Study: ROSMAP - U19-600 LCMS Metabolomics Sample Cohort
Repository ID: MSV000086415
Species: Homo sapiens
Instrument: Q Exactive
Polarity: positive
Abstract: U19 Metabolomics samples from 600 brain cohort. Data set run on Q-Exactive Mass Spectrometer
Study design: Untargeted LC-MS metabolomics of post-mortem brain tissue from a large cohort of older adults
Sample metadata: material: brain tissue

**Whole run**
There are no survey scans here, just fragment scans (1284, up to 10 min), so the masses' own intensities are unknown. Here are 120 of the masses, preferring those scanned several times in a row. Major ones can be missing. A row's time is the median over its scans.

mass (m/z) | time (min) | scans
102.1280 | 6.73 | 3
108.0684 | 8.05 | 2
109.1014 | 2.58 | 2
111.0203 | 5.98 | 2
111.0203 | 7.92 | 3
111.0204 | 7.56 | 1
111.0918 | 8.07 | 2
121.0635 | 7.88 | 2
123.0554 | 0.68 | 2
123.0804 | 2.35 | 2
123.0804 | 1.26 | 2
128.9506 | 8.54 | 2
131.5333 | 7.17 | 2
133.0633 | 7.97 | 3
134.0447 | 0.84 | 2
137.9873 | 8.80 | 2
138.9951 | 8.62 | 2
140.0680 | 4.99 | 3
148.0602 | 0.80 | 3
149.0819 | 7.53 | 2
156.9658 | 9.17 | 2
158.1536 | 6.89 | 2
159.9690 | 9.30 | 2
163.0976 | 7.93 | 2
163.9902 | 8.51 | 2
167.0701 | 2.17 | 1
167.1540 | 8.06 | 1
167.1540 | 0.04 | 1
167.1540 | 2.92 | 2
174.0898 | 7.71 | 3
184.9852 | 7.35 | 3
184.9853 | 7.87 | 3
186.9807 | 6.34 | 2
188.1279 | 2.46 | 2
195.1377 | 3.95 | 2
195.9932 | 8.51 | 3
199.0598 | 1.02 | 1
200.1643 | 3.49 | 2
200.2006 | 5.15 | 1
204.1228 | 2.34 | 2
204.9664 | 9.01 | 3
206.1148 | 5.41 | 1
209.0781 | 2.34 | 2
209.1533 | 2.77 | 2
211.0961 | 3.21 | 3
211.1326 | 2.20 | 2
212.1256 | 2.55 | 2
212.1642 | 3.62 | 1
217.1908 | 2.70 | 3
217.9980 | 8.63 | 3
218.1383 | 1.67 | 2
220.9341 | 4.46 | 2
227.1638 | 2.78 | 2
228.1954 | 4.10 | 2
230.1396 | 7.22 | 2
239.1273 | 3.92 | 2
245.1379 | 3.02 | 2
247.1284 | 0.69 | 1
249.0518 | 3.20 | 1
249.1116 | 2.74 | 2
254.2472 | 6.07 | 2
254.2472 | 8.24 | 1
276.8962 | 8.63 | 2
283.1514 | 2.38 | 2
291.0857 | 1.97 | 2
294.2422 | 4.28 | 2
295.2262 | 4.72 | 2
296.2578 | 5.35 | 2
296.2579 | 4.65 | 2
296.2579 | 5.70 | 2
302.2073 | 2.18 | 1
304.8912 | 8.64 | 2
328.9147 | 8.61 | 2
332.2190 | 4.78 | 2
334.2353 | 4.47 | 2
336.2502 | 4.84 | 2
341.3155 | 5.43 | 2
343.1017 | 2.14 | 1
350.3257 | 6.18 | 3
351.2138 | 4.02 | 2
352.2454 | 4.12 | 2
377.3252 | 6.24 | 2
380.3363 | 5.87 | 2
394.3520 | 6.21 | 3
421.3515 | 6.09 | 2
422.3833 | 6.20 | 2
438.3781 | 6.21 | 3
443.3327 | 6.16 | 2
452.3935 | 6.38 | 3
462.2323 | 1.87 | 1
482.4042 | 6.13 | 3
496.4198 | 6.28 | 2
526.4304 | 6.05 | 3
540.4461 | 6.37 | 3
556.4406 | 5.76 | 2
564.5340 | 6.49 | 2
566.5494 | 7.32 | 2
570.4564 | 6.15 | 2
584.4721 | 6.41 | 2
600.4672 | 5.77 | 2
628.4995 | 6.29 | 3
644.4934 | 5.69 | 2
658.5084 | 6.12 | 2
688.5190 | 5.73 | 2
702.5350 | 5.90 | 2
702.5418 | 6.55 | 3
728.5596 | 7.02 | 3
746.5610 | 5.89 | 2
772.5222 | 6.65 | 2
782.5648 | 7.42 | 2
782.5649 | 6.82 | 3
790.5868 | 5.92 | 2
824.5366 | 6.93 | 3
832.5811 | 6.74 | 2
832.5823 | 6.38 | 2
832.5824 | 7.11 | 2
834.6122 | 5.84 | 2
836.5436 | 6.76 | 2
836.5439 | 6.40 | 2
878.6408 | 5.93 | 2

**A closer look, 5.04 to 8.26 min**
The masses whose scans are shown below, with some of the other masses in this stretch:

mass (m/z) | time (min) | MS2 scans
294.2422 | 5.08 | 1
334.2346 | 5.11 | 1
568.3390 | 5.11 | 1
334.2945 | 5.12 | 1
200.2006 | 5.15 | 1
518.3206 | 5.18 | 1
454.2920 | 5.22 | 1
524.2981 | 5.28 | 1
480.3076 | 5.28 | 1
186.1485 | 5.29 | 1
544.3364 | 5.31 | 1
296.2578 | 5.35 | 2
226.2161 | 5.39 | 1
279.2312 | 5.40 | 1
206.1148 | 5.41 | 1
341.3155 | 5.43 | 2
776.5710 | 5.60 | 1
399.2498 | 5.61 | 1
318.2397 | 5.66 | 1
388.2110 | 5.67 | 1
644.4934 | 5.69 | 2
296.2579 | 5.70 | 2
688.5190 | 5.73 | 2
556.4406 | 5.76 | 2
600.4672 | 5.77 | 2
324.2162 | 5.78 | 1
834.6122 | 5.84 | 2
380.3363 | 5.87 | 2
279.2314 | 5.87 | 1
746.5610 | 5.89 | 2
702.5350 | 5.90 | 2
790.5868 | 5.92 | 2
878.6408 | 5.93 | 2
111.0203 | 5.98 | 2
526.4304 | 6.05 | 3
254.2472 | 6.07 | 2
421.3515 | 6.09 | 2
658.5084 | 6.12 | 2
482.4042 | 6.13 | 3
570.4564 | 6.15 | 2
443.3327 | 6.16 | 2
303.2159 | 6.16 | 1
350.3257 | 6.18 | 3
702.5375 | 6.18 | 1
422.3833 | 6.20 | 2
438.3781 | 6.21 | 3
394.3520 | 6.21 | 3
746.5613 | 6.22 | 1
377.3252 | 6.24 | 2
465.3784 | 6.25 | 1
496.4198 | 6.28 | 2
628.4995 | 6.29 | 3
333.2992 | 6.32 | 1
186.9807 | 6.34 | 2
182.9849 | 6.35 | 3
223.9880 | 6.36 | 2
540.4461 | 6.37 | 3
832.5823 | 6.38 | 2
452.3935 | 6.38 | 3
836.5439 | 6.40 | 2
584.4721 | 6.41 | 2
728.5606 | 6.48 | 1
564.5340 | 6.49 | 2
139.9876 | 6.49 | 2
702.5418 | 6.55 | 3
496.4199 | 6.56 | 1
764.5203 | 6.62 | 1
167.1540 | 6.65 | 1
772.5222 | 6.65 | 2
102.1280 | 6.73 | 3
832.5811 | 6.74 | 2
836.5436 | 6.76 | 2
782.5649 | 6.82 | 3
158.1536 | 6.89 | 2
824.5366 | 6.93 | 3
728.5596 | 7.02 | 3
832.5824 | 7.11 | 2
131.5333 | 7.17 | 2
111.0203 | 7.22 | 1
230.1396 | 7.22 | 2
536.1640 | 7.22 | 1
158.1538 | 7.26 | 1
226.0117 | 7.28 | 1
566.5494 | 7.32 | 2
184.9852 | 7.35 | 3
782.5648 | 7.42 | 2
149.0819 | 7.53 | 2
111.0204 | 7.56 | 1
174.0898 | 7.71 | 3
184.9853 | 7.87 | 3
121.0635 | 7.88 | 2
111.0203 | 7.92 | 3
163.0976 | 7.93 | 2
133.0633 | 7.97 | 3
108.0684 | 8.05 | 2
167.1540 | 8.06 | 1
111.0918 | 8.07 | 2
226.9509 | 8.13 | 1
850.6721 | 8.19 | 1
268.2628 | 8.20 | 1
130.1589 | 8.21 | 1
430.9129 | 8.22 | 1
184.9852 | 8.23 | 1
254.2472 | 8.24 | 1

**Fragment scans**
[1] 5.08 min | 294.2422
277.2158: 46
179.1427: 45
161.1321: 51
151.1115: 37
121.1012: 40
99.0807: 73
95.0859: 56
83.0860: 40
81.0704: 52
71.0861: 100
Composition C18H32NO2+; not identified further. (p = 1.00).
Assigned peaks: 71.0861 C5H11+; 81.0704 C6H9+; 83.0860 C6H11+; 95.0859 C7H11+; 99.0807 C6H11O+; 121.1012 C9H13+; 151.1115 C10H15O+; 161.1321 C12H17+; 179.1427 C12H19O+; 277.2158 C18H29O2+ (loss of NH3)

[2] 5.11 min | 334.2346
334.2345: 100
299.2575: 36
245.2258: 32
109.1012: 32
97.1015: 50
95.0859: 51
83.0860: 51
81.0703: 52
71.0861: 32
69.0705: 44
Composition C18H33NNaO3+; not identified further. Another ion of the same compound would help confirm this. (p = 0.97).
Assigned peaks: 69.0705 C5H9+; 71.0861 C5H11+; 81.0703 C6H9+; 83.0860 C6H11+; 95.0859 C7H11+; 97.1015 C7H13+; 109.1012 C8H13+; 245.2258 C18H29+; 334.2345 precursor

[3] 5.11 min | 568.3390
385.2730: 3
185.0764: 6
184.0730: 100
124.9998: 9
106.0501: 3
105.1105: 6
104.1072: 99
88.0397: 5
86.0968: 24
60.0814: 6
LPC 22:6, C30H50NO7P, [M+H]+; lysophosphatidylcholine by its class-specific fragments.
Assigned peaks: 60.0814 C3H10N+; 86.0968 C5H12N+; 88.0397 C3H6NO2+; 104.1072 C5H14NO+; 124.9998 C2H6O4P+; 184.0730 C5H15NO4P+

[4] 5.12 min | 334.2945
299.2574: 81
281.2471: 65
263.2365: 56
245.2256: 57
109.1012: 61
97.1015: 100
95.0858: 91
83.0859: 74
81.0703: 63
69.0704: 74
C18H36O4, [M+NH4]+: 9,10-Dihydroxystearic acid or an isomer (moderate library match). C(CCCCCCC(O)C(O)CCCCCCCC)C(=O)O Branching and double-bond position are not determined by this spectrum. Class: Lipids and lipid-like molecules > Fatty Acyls.
Assigned peaks: 69.0704 C5H9+; 81.0703 C6H9+; 83.0859 C6H11+; 95.0858 C7H11+; 97.1015 C7H13+; 109.1012 C8H13+; 245.2256 C18H29+; 263.2365 C18H31O+; 281.2471 C18H33O2+ (loss of 2 H2O + NH3); 299.2574 C18H35O3+ (loss of H2O + NH3)

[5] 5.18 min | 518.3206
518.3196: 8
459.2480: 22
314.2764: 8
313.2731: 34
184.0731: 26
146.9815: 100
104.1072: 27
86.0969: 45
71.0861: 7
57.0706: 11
C24H50NO7P, [M+Na]+: LPC 16:0 or an isomer (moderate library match).
Assigned peaks: 57.0706 C4H9+; 71.0861 C5H11+; 86.0969 C5H12N+; 104.1072 C5H14NO+; 146.9815 C2H5NaO4P+; 313.2731 C19H37O3+; 459.2480 C21H41NaO7P+ (loss of C3H9N); 518.3196 precursor

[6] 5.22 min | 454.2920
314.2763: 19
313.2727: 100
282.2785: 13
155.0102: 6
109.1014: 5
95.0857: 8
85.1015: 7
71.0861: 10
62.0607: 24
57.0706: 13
Lipid: LPE 16:0 (C21H44NO7P, [M+H]+).
Assigned peaks: 57.0706 C4H9+; 62.0607 C2H8NO+; 71.0861 C5H11+; 85.1015 C6H13+; 95.0857 C7H11+; 109.1014 C8H13+; 155.0102 C3H8O5P+; 282.2785 C18H36NO+

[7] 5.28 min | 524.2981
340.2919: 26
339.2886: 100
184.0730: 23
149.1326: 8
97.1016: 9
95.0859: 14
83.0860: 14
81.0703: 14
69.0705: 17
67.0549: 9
C24H47NO9P+; most likely C24H46NO9P as [M+H]+. No structure assigned. (p = 0.96).
Assigned peaks: 67.0549 C5H7+; 69.0705 C5H9+; 81.0703 C6H9+; 83.0860 C6H11+; 95.0859 C7H11+; 97.1016 C7H13+; 149.1326 C11H17+; 184.0730 C5H15NO4P+; 339.2886 C21H39O3+

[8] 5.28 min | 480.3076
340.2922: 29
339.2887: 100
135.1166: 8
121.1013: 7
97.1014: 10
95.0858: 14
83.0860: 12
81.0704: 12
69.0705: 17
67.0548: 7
Level 3: LPE 18:1 | C23H46NO7P | [M+H]+. Double-bond position and branching are not determined.
Assigned peaks: 67.0548 C5H7+; 69.0705 C5H9+; 81.0704 C6H9+; 83.0860 C6H11+; 95.0858 C7H11+; 97.1014 C7H13+; 121.1013 C9H13+; 135.1166 C10H15+; 339.2887 C21H39O3+

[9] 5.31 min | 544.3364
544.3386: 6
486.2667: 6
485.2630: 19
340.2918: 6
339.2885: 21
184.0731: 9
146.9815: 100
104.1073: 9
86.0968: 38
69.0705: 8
[M+Na]+ of LPC 18:1, C26H52NO7P. (p = 0.91).
Assigned peaks: 69.0705 C5H9+; 86.0968 C5H12N+; 104.1073 C5H14NO+; 146.9815 C2H5NaO4P+; 485.2630 C23H43NaO7P+ (loss of C3H9N); 544.3386 precursor

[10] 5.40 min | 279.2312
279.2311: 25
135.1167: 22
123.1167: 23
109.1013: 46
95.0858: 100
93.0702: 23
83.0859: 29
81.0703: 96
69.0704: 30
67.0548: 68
Composition C18H31O2+; not identified further. (p = 1.00). Class: Fatty Acyls.
Assigned peaks: 67.0548 C5H7+; 69.0704 C5H9+; 81.0703 C6H9+; 83.0859 C6H11+; 93.0702 C7H9+; 95.0858 C7H11+; 109.1013 C8H13+; 123.1167 C9H15+; 135.1167 C10H15+; 279.2311 precursor

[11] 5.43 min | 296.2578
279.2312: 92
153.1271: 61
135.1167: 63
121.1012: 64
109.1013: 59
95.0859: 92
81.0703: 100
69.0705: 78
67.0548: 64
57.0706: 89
Composition C18H34NO2+; not identified further. (p = 1.00).
Assigned peaks: 57.0706 C4H9+; 67.0548 C5H7+; 69.0705 C5H9+; 81.0703 C6H9+; 95.0859 C7H11+; 109.1013 C8H13+; 121.1012 C9H13+; 135.1167 C10H15+; 153.1271 C10H17O+; 279.2312 C18H31O2+ (loss of NH3)

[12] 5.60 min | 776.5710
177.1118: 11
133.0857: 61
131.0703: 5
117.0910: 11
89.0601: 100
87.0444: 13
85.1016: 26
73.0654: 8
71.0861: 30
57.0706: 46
C38H82NO14+; most likely C38H78O14 as [M+NH4]+. No structure assigned. (p = 0.93). Class: Organooxygen compounds.
Assigned peaks: 57.0706 C4H9+; 71.0861 C5H11+; 73.0654 C4H9O+; 85.1016 C6H13+; 87.0444 C4H7O2+; 89.0601 C4H9O2+; 117.0910 C6H13O2+; 131.0703 C6H11O3+; 133.0857 C6H13O3+; 177.1118 C8H17O4+
Chance of each structure for C38H78O14 [M+NH4]+: CCCCCCCCCCCCOCCOCCOCCOCCOCCOCCOCCOCCOCCOCCOCCOCCOCCO: 47%; something else: 53%

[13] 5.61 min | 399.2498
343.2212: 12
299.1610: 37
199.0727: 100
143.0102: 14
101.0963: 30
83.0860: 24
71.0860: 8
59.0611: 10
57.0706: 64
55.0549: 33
C18H39O7P, seen as [M+H]+; assigned to Tri(butoxyethyl)phosphate, CCCCOCCOP(=O)(OCCOCCCC)OCCOCCCC. (p = 0.95). Class: Organic phosphoric acids and derivatives.
Assigned peaks: 55.0549 C4H7+; 57.0706 C4H9+ from *CCCC; 71.0860 C5H11+; 83.0860 C6H11+; 101.0963 C6H13O+ from *CCOCCCC; 143.0102 C2H8O5P+; 199.0727 C6H16O5P+; 299.1610 C12H28O6P+ from *OP(=O)(OCCOCCCC)OCCOCCCC
Chance of each structure for C18H39O7P [M+H]+: Tri(butoxyethyl)phosphate, CCCCOCCOP(=O)(OCCOCCCC)OCCOCCCC: 95%; something else: 5%

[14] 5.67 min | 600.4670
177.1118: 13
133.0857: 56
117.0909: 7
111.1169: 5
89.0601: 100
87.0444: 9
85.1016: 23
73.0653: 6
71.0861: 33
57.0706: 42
Level 2: Polidocanol | C30H62O10 | [M+NH4]+ | CCCCCCCCCCCCOCCOCCOCCOCCOCCOCCOCCOCCOCCO The spectrum does not place double bonds or branches.
Assigned peaks: 57.0706 C4H9+; 71.0861 C5H11+; 73.0653 C4H9O+; 85.1016 C6H13+; 87.0444 C4H7O2+; 89.0601 C4H9O2+; 111.1169 C8H15+; 117.0909 C6H13O2+; 133.0857 C6H13O3+; 177.1118 C8H17O4+

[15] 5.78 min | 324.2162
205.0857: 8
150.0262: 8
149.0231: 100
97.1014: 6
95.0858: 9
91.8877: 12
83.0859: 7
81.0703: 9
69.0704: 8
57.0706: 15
C18H30NO4+; most likely C18H26O4 as [M+NH4]+. No structure assigned. (p = 0.92). Class: Benzene and substituted derivatives.
Assigned peaks: 57.0706 C4H9+; 69.0704 C5H9+; 81.0703 C6H9+; 83.0859 C6H11+; 95.0858 C7H11+; 97.1014 C7H13+; 149.0231 C8H5O3+

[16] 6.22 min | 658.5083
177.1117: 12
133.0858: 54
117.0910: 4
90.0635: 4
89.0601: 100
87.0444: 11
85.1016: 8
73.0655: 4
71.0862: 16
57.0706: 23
Tentatively C13-Alcohol-10-ethoxylate, CCCCCCCCCCCCCOCCOCCOCCOCCOCCOCCOCCOCCOCCOCCO or a related isomer (C33H68O11, [M+NH4]+). (p = 0.52). Class: Organooxygen compounds.
Assigned peaks: 57.0706 C4H9+; 71.0862 C5H11+; 73.0655 C4H9O+; 85.1016 C6H13+; 87.0444 C4H7O2+; 89.0601 C4H9O2+; 133.0858 C6H13O3+; 177.1117 C8H17O4+
Chance of each structure for C33H68O11 [M+NH4]+: C13-Alcohol-10-ethoxylate, CCCCCCCCCCCCCOCCOCCOCCOCCOCCOCCOCCOCCOCCOCCO: 38%; CC(C)CCCCCCCCCCOCCOCCOCCOCCOCCOCCOCCOCCOCCOCCO: 4%; something else: 58%

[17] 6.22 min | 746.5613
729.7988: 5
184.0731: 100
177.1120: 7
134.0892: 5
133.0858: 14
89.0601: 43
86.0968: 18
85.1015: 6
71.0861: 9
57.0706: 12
Small ions: 133.0858 C6H13O3+, 89.0601 C4H9O2+, 86.0968 C5H12N+, 85.1015 C6H13+. Possible markers: 89.0601 (polyethylene glycol unit). No formula scored well. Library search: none.

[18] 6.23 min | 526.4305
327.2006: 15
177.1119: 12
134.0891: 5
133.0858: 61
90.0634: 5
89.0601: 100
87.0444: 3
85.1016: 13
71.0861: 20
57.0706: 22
Tentatively CCCCCCCCCCCCCOCCOCCOCCOCCOCCOCCOCCO or a related isomer (C27H56O8, [M+NH4]+). (p = 0.69).
Assigned peaks: 57.0706 C4H9+; 71.0861 C5H11+; 85.1016 C6H13+; 327.2006 C14H31O8+

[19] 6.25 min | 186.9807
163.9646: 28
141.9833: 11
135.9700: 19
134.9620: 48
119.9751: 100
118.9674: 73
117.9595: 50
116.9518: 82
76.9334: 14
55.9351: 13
Reads as inorganic or metal-containing ion. (p = 0.80)

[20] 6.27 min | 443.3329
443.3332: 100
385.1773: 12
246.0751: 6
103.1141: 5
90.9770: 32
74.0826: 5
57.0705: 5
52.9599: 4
Best ion formula, uncertain: C23H48NaO6+. Another ion of the same compound would help confirm this.

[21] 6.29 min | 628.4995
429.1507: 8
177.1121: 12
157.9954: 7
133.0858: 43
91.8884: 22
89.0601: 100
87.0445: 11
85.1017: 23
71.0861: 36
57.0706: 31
Tentatively CCCCCCCCCCCCCCOCCOCCOCCOCCOCCOCCOCCOCCOCCO or a related isomer (C32H66O10, [M+NH4]+). (p = 0.52). Class: Organooxygen compounds.
Assigned peaks: 57.0706 C4H9+; 71.0861 C5H11+; 85.1017 C6H13+; 87.0445 C4H7O2+; 89.0601 C4H9O2+; 133.0858 C6H13O3+; 177.1121 C8H17O4+

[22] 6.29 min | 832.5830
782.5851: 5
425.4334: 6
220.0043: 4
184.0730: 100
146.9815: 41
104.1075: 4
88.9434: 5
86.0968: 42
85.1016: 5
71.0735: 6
Best ion formula, uncertain: C46H84NNaO8P+. (p = 0.81). Class: Glycerophospholipids.
Assigned peaks: 85.1016 C6H13+; 86.0968 C5H12N+; 104.1075 C5H14NO+; 146.9815 C2H5NaO4P+

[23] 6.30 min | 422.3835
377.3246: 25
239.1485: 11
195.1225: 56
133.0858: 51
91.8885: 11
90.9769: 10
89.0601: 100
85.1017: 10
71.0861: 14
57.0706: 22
Tentatively 2-[2-[2-(2-pentadecoxyethoxy)ethoxy]ethoxy]ethanol, CCCCCCCCCCCCCCCOCCOCCOCCOCCO or a related isomer (C23H48O5, [M+NH4]+). (p = 0.56).
Assigned peaks: 57.0706 C4H9+; 71.0861 C5H11+; 85.1017 C6H13+; 195.1225 C8H19O5+

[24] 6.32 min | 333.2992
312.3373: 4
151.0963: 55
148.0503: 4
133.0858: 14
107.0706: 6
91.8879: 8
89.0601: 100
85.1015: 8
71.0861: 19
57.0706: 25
Tentatively 2-[2-(2-tridecoxyethoxy)ethoxy]ethanol, CCCCCCCCCCCCCOCCOCCOCCO or a related isomer (C19H40O4, [M+H]+). (p = 0.63). Class: Organooxygen compounds.
Assigned peaks: 57.0706 C4H9+; 71.0861 C5H11+; 85.1015 C6H13+; 107.0706 C4H11O3+; 151.0963 C6H15O4+

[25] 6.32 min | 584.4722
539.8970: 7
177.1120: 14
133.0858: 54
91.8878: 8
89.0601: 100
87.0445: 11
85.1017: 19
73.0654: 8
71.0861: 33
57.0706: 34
Tentatively CCCCCCCCCCCCCCOCCOCCOCCOCCOCCOCCOCCOCCO or a related isomer (C30H62O9, [M+NH4]+). (p = 0.58). Class: Organooxygen compounds.
Assigned peaks: 57.0706 C4H9+; 71.0861 C5H11+; 73.0654 C4H9O+; 85.1017 C6H13+; 87.0445 C4H7O2+; 89.0601 C4H9O2+; 133.0858 C6H13O3+; 177.1120 C8H17O4+

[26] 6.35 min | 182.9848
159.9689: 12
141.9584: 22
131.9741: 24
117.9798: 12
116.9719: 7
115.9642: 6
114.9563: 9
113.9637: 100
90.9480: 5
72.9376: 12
Reads as inorganic or metal-containing ion. (p = 0.80)

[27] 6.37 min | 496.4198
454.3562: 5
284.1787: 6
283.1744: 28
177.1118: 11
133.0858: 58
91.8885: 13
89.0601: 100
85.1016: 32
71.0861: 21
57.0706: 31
Tentatively 3,6,9,12,15,18-Hexaoxadotriacontan-1-ol, CCCCCCCCCCCCCCOCCOCCOCCOCCOCCOCCO or a related isomer (C26H54O7, [M+NH4]+). (p = 0.58).
Assigned peaks: 57.0706 C4H9+; 71.0861 C5H11+; 85.1016 C6H13+; 283.1744 C12H27O7+

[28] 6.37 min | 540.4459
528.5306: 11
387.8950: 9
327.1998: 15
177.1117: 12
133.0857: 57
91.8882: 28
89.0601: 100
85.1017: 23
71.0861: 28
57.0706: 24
Tentatively CCCCCCCCCCCCCCOCCOCCOCCOCCOCCOCCOCCO or a related isomer (C28H58O8, [M+NH4]+). (p = 0.59). Class: Organooxygen compounds.
Assigned peaks: 57.0706 C4H9+; 71.0861 C5H11+; 85.1017 C6H13+

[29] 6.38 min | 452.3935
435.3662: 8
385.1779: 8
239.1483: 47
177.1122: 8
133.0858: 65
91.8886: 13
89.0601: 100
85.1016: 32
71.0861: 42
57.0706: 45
Tentatively CCCCCCCCCCCCCCOCCOCCOCCOCCOCCO or a related isomer (C24H50O6, [M+NH4]+). (p = 0.53).
Assigned peaks: 57.0706 C4H9+; 71.0861 C5H11+; 85.1016 C6H13+; 239.1483 C10H23O6+

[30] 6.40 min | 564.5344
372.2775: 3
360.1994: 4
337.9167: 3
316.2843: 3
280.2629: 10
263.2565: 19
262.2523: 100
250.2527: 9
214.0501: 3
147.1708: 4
C36H70NO3+; most likely C36H69NO3 as [M+H]+. No structure assigned. A better scan would help confirm this. (p = 0.80).
Assigned peaks: 250.2527 C17H32N+; 262.2523 C18H32N+; 280.2629 C18H34NO+

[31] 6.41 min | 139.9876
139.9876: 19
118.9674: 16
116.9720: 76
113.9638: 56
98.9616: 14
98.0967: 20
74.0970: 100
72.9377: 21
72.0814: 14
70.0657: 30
Reads as inorganic or metal-containing ion. A better scan would help confirm this. (p = 0.78)

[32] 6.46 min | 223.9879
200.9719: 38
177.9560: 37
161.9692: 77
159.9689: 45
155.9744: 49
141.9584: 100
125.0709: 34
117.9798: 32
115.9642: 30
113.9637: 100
Reads as inorganic or metal-containing ion. (p = 0.80)

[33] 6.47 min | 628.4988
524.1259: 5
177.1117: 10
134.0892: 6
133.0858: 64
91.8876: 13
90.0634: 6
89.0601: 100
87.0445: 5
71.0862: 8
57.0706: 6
Tentatively CCCCCCCCCCCCCCOCCOCCOCCOCCOCCOCCOCCOCCOCCO or a related isomer (C32H66O10, [M+NH4]+). (p = 0.63). Class: Organooxygen compounds.
Assigned peaks: 57.0706 C4H9+; 71.0862 C5H11+; 87.0445 C4H7O2+; 89.0601 C4H9O2+; 133.0858 C6H13O3+; 177.1117 C8H17O4+

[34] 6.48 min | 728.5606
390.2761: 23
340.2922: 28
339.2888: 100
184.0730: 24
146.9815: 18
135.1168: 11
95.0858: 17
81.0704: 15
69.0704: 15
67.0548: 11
Small ions: 135.1168 C10H15+, 95.0858 C7H11+, 81.0704 C6H9+. Formula candidates: C48H74NO4+ 0.15. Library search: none.

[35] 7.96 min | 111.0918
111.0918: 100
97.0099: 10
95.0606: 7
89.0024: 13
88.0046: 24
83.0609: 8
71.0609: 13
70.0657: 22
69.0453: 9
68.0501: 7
Composition C6H11N2+; not identified further. (p = 0.99).
Assigned peaks: 68.0501 C4H6N+ (loss of C2H5N); 69.0453 C3H5N2+ (loss of C3H6); 70.0657 C4H8N+ (loss of C2H3N); 71.0609 C3H7N2+ (loss of C3H4); 83.0609 C4H7N2+ (loss of C2H4); 95.0606 C5H7N2+ (loss of CH4); 111.0918 precursor

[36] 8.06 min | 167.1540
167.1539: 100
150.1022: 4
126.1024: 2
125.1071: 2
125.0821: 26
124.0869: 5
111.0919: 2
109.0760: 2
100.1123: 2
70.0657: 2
Best ion formula, uncertain: C10H19N2+. This spectrum alone may not be enough to confirm it.

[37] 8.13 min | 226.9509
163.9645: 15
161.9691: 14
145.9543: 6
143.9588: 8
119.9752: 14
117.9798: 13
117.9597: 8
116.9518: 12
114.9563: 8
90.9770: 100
Reads as salt cluster ion. (p = 0.80)

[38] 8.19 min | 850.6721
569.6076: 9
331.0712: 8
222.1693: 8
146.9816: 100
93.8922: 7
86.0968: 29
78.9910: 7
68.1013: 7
Best ion formula, uncertain: C48H93NNaO9+. Another ion of the same compound would help confirm this. Much of the strong signal is not assigned to this ion.

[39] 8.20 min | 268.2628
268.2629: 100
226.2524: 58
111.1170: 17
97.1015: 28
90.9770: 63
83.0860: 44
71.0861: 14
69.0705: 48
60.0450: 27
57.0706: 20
Best ion formula, uncertain: C17H34NO+. (p = 0.80).
Assigned peaks: 57.0706 C4H9+; 60.0450 C2H6NO+; 69.0705 C5H9+; 71.0861 C5H11+; 83.0860 C6H11+; 97.1015 C7H13+; 111.1170 C8H15+; 226.2524 C15H32N+ (loss of C2H2O); 268.2629 precursor
Chance of each structure for C17H33NO [M+H]+: N-[(E)-pentadec-2-enyl]acetamide, CCCCCCCCCCCCC=CCNC(C)=O: 28%; something else: 72%

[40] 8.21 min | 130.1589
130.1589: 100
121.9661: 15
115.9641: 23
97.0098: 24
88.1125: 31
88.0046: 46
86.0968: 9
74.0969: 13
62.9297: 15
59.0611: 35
Composition C8H20N+; not identified further. Much of the strong signal is not assigned to this ion.

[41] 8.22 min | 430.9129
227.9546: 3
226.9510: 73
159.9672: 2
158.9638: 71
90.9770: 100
Reads as salt cluster ion. (p = 0.84)

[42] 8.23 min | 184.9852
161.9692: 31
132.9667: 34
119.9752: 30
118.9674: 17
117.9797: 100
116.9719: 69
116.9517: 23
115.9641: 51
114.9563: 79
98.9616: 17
Reads as inorganic or metal-containing ion. A better scan would help confirm this. (p = 0.78)

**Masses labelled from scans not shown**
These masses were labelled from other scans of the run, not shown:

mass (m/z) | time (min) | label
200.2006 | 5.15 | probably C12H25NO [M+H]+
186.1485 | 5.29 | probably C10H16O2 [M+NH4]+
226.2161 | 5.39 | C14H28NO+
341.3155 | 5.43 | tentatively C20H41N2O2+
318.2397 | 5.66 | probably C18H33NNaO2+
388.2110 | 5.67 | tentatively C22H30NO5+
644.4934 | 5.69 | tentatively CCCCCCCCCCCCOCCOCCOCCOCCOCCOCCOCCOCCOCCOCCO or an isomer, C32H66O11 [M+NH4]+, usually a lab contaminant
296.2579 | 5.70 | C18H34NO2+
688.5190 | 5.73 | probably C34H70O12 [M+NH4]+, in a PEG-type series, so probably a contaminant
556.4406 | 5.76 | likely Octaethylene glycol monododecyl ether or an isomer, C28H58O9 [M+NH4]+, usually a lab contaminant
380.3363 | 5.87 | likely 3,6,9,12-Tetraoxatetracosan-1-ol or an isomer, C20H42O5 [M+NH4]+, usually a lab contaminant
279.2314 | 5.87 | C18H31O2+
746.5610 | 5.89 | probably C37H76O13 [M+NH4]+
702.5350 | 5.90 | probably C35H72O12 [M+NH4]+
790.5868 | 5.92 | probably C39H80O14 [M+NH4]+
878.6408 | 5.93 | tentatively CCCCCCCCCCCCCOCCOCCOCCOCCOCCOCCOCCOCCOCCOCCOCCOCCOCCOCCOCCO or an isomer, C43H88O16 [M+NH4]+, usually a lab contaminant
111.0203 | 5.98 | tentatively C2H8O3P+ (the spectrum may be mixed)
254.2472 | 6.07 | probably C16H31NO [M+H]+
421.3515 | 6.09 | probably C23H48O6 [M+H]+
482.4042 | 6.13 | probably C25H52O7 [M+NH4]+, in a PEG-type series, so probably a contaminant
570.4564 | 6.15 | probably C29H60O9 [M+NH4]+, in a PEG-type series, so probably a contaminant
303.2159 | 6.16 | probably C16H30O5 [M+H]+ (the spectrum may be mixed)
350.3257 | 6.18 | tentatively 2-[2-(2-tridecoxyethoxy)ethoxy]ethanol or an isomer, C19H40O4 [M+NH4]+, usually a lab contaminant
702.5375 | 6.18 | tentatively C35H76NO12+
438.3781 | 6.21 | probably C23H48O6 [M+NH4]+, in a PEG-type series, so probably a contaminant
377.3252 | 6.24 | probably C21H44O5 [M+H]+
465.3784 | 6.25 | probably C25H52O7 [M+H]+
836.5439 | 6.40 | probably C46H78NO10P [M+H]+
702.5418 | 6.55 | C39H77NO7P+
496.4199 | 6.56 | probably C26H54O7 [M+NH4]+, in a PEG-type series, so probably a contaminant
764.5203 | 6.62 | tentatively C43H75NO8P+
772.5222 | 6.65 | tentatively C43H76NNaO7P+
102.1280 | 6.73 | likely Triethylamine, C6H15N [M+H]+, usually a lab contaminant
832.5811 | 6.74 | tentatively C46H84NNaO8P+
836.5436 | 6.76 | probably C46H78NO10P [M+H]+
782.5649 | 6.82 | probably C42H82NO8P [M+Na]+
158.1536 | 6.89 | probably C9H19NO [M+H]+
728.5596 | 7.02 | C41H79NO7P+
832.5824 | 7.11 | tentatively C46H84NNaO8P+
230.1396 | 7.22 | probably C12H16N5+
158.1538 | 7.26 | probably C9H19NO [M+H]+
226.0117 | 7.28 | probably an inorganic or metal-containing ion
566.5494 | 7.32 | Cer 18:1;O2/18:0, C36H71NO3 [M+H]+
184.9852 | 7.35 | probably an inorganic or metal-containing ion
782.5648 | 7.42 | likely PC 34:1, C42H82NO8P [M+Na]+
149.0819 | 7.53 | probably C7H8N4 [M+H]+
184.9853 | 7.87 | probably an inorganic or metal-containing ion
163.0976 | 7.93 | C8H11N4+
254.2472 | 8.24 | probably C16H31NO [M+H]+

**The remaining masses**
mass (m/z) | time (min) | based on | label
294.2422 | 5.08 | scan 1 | C18H32NO2+
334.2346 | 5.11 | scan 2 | probably C18H33NNaO3+
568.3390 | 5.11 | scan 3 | LPC 22:6, C30H50NO7P [M+H]+
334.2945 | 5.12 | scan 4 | tentatively 9,10-Dihydroxystearic acid or an isomer, C18H36O4 [M+NH4]+
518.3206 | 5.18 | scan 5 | tentatively LPC 16:0 or an isomer, C24H50NO7P [M+Na]+
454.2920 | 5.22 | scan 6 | LPE 16:0, C21H44NO7P [M+H]+
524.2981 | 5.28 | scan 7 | probably C24H46NO9P [M+H]+
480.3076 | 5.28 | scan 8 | LPE 18:1, C23H46NO7P [M+H]+
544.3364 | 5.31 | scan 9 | LPC 18:1, C26H52NO7P [M+Na]+
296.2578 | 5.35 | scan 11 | C18H34NO2+
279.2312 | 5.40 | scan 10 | C18H31O2+
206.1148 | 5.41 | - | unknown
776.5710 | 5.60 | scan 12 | probably C38H78O14 [M+NH4]+
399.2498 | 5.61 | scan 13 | Tri(butoxyethyl)phosphate, C18H39O7P [M+H]+, usually a lab contaminant
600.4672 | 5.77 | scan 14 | putatively Polidocanol or an isomer, C30H62O10 [M+NH4]+, usually a lab contaminant
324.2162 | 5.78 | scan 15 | probably C18H26O4 [M+NH4]+
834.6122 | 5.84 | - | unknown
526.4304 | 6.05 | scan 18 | tentatively CCCCCCCCCCCCCOCCOCCOCCOCCOCCOCCOCCO or an isomer, C27H56O8 [M+NH4]+, usually a lab contaminant
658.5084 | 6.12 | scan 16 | tentatively C13-Alcohol-10-ethoxylate or an isomer, C33H68O11 [M+NH4]+, usually a lab contaminant
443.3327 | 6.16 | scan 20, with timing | probably [M+Na]+ of the molecule that gives 421.3515 (C23H48O6)
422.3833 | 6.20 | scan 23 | tentatively 2-[2-[2-(2-pentadecoxyethoxy)ethoxy]ethoxy]ethanol or an isomer, C23H48O5 [M+NH4]+, usually a lab contaminant
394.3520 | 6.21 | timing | probably [M+NH4]+ of the molecule that gives 377.3252 (C21H44O5)
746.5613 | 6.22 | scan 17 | unknown
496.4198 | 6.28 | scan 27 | tentatively 3,6,9,12,15,18-Hexaoxadotriacontan-1-ol or an isomer, C26H54O7 [M+NH4]+, usually a lab contaminant
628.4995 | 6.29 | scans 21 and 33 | tentatively CCCCCCCCCCCCCCOCCOCCOCCOCCOCCOCCOCCOCCOCCO or an isomer, C32H66O10 [M+NH4]+, usually a lab contaminant
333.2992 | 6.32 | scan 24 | tentatively 2-[2-(2-tridecoxyethoxy)ethoxy]ethanol or an isomer, C19H40O4 [M+H]+, usually a lab contaminant
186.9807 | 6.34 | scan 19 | probably an inorganic or metal-containing ion
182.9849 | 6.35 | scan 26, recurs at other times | probably an inorganic or metal-containing ion (perhaps background, or a peak's tail)
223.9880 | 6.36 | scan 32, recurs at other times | probably an inorganic or metal-containing ion (perhaps background, or a peak's tail)
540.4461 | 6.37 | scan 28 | tentatively CCCCCCCCCCCCCCOCCOCCOCCOCCOCCOCCOCCO or an isomer, C28H58O8 [M+NH4]+, usually a lab contaminant
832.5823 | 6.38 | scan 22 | tentatively C46H84NNaO8P+
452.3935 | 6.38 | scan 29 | tentatively CCCCCCCCCCCCCCOCCOCCOCCOCCOCCO or an isomer, C24H50O6 [M+NH4]+, usually a lab contaminant
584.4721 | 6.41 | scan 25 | tentatively CCCCCCCCCCCCCCOCCOCCOCCOCCOCCOCCOCCOCCO or an isomer, C30H62O9 [M+NH4]+, usually a lab contaminant
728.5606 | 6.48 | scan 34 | unknown
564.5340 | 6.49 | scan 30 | probably C36H69NO3 [M+H]+
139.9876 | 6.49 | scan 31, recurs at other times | probably an inorganic or metal-containing ion (perhaps background, or a peak's tail)
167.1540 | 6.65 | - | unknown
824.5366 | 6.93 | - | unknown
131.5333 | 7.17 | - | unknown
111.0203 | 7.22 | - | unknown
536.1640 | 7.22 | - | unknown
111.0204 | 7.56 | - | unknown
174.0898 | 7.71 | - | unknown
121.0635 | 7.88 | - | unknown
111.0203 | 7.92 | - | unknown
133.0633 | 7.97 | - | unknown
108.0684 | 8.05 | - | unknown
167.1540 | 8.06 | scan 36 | tentatively C10H19N2+
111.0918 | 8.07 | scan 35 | C6H11N2+
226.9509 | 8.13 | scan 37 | probably a salt cluster ion
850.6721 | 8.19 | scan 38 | tentatively C48H93NNaO9+ (the spectrum may be mixed)
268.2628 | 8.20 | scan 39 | tentatively C17H34NO+
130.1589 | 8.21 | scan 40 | probably C8H20N+ (the spectrum may be mixed)
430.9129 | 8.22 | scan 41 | probably a salt cluster ion
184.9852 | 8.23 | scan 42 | probably an inorganic or metal-containing ion

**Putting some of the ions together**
- At 6.09 min, 2 masses probably come from one molecule, C23H48O6: 421.3515 [M+H]+ and 443.3327 [M+Na]+.
- At 6.24 min, 2 masses probably come from one molecule, C21H44O5: 377.3252 [M+H]+ and 394.3520 [M+NH4]+.